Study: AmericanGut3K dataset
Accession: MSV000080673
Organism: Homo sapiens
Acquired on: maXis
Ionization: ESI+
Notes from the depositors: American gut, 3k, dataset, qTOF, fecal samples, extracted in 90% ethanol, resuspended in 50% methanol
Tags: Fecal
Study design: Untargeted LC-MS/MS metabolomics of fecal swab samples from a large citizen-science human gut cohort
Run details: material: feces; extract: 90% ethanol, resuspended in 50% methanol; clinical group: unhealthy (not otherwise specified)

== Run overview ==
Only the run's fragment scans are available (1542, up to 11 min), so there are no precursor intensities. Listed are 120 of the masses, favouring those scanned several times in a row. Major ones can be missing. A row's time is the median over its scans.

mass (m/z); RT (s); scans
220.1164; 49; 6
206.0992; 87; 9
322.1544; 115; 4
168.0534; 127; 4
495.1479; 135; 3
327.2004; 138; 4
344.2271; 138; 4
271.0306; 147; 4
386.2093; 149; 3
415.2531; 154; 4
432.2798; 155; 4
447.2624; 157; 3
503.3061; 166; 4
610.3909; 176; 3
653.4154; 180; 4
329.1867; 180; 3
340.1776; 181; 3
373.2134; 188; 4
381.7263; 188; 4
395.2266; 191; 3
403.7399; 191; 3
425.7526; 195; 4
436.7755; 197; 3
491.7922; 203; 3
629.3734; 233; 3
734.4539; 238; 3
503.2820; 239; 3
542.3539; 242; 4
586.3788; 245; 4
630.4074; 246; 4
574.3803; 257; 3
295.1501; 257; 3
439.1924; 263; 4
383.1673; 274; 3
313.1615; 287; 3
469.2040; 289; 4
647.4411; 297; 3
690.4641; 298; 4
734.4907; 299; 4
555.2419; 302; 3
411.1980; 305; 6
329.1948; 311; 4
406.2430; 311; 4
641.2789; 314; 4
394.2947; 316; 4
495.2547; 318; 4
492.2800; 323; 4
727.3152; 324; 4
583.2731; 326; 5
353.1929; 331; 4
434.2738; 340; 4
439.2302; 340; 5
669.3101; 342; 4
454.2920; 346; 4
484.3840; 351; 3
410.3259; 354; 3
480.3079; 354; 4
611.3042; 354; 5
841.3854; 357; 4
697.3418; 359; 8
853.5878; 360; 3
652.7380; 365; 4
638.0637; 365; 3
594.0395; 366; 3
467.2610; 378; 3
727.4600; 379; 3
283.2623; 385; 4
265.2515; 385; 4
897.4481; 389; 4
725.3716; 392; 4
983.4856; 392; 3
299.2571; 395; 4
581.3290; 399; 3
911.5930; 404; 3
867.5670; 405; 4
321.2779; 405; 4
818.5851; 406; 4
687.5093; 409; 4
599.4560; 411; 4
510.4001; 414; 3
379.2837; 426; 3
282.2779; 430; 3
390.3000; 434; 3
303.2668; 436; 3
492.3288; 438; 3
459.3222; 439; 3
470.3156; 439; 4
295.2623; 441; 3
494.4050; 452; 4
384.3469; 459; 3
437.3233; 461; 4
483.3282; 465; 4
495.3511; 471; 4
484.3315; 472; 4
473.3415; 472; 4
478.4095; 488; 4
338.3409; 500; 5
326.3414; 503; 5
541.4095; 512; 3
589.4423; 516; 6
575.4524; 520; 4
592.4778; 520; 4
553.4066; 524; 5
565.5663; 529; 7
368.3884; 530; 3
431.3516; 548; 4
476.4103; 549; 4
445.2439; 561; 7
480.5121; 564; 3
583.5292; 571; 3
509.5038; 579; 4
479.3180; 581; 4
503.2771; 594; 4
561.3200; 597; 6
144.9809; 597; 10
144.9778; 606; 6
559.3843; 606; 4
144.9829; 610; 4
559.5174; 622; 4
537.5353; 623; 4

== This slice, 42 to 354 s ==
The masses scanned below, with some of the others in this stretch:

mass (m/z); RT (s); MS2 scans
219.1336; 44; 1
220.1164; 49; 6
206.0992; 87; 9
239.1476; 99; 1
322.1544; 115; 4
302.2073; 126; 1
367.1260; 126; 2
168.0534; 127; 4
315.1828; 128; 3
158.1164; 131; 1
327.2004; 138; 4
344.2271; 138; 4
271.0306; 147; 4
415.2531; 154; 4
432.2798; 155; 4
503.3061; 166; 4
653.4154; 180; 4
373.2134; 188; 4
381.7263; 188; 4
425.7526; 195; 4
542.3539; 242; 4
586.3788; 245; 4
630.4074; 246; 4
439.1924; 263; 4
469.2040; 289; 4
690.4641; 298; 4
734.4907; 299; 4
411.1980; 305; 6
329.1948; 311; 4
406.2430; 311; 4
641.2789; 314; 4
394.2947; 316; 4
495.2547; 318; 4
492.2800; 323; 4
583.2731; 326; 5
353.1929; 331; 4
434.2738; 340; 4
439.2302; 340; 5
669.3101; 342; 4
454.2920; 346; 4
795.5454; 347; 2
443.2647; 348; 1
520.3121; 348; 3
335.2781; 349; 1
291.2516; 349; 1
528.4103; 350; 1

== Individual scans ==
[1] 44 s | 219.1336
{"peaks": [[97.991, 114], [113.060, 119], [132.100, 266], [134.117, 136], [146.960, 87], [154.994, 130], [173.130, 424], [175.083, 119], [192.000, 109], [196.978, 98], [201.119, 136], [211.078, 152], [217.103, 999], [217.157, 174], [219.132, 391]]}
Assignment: Ion C9H19N2O4+, likely [M+H]+ of C9H18N2O4; structure open.

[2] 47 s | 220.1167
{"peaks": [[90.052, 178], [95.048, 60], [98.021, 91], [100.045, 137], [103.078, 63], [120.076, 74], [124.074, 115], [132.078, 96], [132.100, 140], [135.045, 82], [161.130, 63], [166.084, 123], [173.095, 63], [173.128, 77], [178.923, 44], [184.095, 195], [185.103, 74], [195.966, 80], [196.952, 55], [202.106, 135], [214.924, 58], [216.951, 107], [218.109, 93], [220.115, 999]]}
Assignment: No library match. No confident formula. Mass differences fit H2O to 202.106, 2 H2O to 184.095, 3 H2O to 166.084.

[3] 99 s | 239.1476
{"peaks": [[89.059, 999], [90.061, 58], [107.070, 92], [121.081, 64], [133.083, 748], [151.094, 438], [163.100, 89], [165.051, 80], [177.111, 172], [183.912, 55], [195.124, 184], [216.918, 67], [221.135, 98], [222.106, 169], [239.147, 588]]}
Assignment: Composition C10H23O6+; not identified further. A better scan would help confirm this.

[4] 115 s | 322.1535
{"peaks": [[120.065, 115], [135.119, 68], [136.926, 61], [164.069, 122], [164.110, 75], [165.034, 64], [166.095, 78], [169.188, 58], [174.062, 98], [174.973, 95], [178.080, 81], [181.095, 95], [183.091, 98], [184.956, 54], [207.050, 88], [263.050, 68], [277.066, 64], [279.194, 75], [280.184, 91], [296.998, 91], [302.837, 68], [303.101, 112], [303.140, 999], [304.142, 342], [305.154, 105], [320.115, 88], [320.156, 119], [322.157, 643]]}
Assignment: Ion formula probably C19H20N3O2+. A better scan would help confirm this.

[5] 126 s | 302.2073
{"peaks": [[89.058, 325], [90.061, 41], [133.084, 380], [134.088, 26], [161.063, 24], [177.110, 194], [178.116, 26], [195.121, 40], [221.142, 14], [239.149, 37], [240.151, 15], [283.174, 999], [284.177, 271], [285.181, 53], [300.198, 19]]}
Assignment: Probably not a sample metabolite as such: magnesium adduct ion, MgC16H31O2Na+.

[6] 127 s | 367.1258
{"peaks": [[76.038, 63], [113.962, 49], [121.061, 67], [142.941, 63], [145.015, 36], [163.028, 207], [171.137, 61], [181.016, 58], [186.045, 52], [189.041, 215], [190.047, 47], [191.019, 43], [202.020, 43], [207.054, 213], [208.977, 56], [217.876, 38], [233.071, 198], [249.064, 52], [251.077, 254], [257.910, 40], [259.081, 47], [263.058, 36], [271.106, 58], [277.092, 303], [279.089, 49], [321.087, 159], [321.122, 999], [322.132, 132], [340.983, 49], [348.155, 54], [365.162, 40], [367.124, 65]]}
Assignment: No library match. Tentative formulas, best first: C18H20N2NaO5+, score 0.09.

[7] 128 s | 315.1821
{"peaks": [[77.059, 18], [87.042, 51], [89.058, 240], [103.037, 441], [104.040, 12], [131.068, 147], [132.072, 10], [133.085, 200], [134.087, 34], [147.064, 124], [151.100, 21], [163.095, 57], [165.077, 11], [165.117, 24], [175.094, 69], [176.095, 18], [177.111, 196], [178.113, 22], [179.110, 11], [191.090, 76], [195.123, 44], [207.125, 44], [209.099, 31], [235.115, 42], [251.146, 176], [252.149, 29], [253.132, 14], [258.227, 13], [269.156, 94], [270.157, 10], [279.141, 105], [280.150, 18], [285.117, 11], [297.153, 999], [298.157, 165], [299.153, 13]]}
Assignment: Probably not a sample metabolite as such: magnesium adduct ion, MgC15H31O3S+.

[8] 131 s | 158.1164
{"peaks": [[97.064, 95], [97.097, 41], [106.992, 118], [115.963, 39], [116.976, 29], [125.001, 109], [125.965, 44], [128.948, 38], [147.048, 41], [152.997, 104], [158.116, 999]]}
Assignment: Ion formula probably C8H16NO2+. A better scan would help confirm this.

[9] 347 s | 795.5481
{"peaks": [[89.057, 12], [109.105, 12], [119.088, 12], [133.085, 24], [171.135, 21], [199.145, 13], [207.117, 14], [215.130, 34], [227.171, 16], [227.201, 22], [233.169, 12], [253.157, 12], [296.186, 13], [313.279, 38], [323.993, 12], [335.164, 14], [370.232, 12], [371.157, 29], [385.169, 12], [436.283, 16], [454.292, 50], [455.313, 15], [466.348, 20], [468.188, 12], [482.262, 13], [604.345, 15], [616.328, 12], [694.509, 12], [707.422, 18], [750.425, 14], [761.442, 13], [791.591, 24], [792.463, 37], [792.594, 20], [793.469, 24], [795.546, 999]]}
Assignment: Ion formula probably C39H80NaO14+. Another ion of the same compound would help confirm this.

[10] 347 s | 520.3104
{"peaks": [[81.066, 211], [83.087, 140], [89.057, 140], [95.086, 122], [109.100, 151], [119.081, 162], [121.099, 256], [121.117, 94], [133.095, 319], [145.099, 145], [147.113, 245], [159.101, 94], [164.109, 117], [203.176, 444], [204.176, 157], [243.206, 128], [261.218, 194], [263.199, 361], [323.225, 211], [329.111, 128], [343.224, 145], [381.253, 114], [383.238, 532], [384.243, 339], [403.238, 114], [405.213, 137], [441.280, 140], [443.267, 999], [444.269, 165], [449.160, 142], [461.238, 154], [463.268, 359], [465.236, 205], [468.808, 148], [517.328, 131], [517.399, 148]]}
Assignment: Ion formula probably C25H46NO10+. A better scan would help confirm this. Much of the strong signal is not assigned to this ion.

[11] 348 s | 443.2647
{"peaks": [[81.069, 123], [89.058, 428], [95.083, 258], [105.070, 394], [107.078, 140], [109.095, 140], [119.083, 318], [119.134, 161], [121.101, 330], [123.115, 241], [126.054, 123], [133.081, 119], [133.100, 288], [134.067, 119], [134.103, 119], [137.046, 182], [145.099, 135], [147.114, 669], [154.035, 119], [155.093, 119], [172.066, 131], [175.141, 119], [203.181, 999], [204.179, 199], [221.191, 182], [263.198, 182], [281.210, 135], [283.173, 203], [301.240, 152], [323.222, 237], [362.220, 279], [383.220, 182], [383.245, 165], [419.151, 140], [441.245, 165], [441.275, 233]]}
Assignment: Composition C23H39O8+; not identified further. A better scan would help confirm this. Much of the strong signal is not assigned to this ion.

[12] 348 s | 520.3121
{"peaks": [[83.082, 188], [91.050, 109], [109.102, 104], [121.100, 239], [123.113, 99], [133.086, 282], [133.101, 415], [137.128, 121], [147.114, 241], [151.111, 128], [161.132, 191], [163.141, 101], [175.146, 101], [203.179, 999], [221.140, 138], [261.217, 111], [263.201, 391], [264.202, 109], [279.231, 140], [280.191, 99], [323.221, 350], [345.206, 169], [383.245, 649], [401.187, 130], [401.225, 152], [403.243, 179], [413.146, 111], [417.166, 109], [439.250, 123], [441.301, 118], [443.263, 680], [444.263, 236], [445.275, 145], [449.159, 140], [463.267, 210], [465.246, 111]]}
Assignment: Composition C25H46NO10+; not identified further. A better scan would help confirm this.
Assigned peaks: 443.263 C23H39O8+ loss of C2H7NO2; 383.245 C24H33NO3+•; 323.221 C19H31O4+; 280.191 C16H26NO3+; 279.231 C18H31O2+; 263.201 C17H27O2+; 221.140 C13H19NO2+•; 203.179 C15H23+; 161.132 C12H17+; 151.111 C10H15O+; 133.101 C10H13+; 109.102 C8H13+

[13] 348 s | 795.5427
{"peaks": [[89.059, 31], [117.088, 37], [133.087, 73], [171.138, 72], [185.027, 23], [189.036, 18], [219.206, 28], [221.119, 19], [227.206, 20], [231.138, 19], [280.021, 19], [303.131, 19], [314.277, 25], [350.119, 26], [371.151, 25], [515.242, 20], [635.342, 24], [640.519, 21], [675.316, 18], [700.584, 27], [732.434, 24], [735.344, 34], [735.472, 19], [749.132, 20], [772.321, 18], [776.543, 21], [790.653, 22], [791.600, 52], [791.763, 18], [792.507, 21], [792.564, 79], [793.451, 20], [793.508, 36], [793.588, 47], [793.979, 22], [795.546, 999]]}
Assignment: Ion formula probably C39H80NaO14+. Another ion of the same compound would help confirm this.

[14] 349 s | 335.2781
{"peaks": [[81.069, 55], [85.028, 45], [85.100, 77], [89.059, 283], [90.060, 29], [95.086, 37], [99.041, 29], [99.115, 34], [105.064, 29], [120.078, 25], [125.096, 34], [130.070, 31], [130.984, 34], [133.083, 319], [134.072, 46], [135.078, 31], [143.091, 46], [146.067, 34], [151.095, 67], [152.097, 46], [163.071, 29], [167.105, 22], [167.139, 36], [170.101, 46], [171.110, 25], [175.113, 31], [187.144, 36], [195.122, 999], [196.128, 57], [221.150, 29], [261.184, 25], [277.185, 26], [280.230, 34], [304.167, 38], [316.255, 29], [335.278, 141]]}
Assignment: [M+H]+ of C18H38O5; a weak lead is 2-[2-[2-(2-decoxyethoxy)ethoxy]ethoxy]ethanol, CCCCCCCCCCOCCOCCOCCOCCO or something close to it. A better scan would help confirm this.
Assigned peaks: 335.278 C18H39O5+ precursor; 195.122 C8H19O5+; 85.028 C4H5O2+; 81.069 C6H9+

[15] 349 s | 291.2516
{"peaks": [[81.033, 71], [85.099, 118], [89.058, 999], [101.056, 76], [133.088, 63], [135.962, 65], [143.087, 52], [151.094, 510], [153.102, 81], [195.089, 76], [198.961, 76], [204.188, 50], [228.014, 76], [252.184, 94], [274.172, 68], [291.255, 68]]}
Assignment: Ion formula probably C16H35O4+. A better scan would help confirm this.

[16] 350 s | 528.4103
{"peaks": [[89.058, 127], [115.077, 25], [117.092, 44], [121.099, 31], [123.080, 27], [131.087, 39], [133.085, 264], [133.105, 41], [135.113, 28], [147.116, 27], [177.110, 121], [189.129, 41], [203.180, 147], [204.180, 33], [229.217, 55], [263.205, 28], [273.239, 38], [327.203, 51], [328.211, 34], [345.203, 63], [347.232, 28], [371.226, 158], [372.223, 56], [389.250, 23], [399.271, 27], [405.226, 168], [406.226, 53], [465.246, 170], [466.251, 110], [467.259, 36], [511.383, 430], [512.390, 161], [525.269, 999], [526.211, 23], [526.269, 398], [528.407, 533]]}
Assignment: Ion C26H58NO9+, likely [M+NH4]+ of C26H54O9; structure open. Much of the strong signal is not assigned to this ion.

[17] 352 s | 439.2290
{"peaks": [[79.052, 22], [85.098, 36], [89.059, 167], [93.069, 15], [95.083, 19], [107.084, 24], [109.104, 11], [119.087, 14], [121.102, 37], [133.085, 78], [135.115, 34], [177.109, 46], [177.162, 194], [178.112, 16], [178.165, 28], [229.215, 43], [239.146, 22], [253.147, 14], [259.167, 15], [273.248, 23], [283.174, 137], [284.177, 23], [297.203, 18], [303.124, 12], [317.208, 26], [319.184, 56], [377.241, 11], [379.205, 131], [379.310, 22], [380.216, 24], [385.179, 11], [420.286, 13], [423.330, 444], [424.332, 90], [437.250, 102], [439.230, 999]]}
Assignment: Ion C21H36NaO8+, likely [M+Na]+ of C21H36O8; structure open.

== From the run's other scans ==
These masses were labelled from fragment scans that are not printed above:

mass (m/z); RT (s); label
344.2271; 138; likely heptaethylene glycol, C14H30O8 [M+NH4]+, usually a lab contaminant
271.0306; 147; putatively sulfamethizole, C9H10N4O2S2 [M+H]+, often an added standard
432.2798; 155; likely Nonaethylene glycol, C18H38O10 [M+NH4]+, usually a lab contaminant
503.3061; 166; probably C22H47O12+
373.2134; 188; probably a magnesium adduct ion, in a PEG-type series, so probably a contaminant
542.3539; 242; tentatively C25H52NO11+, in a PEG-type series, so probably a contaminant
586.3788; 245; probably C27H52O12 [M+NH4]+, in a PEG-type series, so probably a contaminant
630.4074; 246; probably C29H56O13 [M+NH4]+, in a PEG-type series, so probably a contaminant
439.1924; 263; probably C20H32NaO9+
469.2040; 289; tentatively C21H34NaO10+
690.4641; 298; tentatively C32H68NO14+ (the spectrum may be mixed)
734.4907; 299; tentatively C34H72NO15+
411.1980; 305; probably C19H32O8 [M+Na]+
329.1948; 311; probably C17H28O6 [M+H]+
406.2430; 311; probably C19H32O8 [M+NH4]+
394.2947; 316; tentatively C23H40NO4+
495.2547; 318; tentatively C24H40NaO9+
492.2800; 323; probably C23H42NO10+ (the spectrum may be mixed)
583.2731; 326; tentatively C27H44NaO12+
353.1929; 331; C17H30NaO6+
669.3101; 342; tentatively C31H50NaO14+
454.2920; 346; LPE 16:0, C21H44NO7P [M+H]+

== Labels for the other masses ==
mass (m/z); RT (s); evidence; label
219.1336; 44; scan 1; probably C9H18N2O4 [M+H]+
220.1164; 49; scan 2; no label
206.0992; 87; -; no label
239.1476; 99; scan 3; probably C10H23O6+
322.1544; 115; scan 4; tentatively C19H20N3O2+
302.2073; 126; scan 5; probably a magnesium adduct ion
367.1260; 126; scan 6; no label
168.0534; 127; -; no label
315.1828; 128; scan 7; probably a magnesium adduct ion
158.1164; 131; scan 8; tentatively C8H16NO2+
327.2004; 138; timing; probably [M+H]+ of the molecule that gives 344.2271 (likely heptaethylene glycol), usually a lab contaminant
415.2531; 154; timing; probably [M+H]+ of the molecule that gives 432.2798 (likely Nonaethylene glycol), usually a lab contaminant
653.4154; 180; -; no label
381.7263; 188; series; likely an ethoxylated polymer, in a series 44.026 Da apart in neutral mass
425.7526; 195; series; likely an ethoxylated polymer, in a series 44.026 Da apart in neutral mass
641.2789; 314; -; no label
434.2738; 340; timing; probably [M+NH4]+ of the molecule that gives 439.2302 (C21H36O8)
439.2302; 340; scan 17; probably C21H36O8 [M+Na]+
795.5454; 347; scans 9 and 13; tentatively C39H80NaO14+
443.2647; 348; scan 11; probably C23H39O8+ (the spectrum may be mixed)
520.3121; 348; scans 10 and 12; tentatively C25H46NO10+ (the spectrum may be mixed)
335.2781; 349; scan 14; tentatively 2-[2-[2-(2-decoxyethoxy)ethoxy]ethoxy]ethanol or an isomer, C18H38O5 [M+H]+, usually a lab contaminant
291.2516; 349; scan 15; tentatively C16H35O4+
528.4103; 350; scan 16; probably C26H54O9 [M+NH4]+ (the spectrum may be mixed)

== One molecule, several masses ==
- At 138 s, 2 masses probably come from one molecule, likely heptaethylene glycol (C14H30O8), usually a lab contaminant: 344.2271 [M+NH4]+ and 327.2004 [M+H]+.
- At 155 s, 2 masses probably come from one molecule, likely Nonaethylene glycol (C18H38O10), usually a lab contaminant: 432.2798 [M+NH4]+ and 415.2531 [M+H]+.
- At 340 s, 2 masses probably come from one molecule, C21H36O8: 439.2302 [M+Na]+ and 434.2738 [M+NH4]+.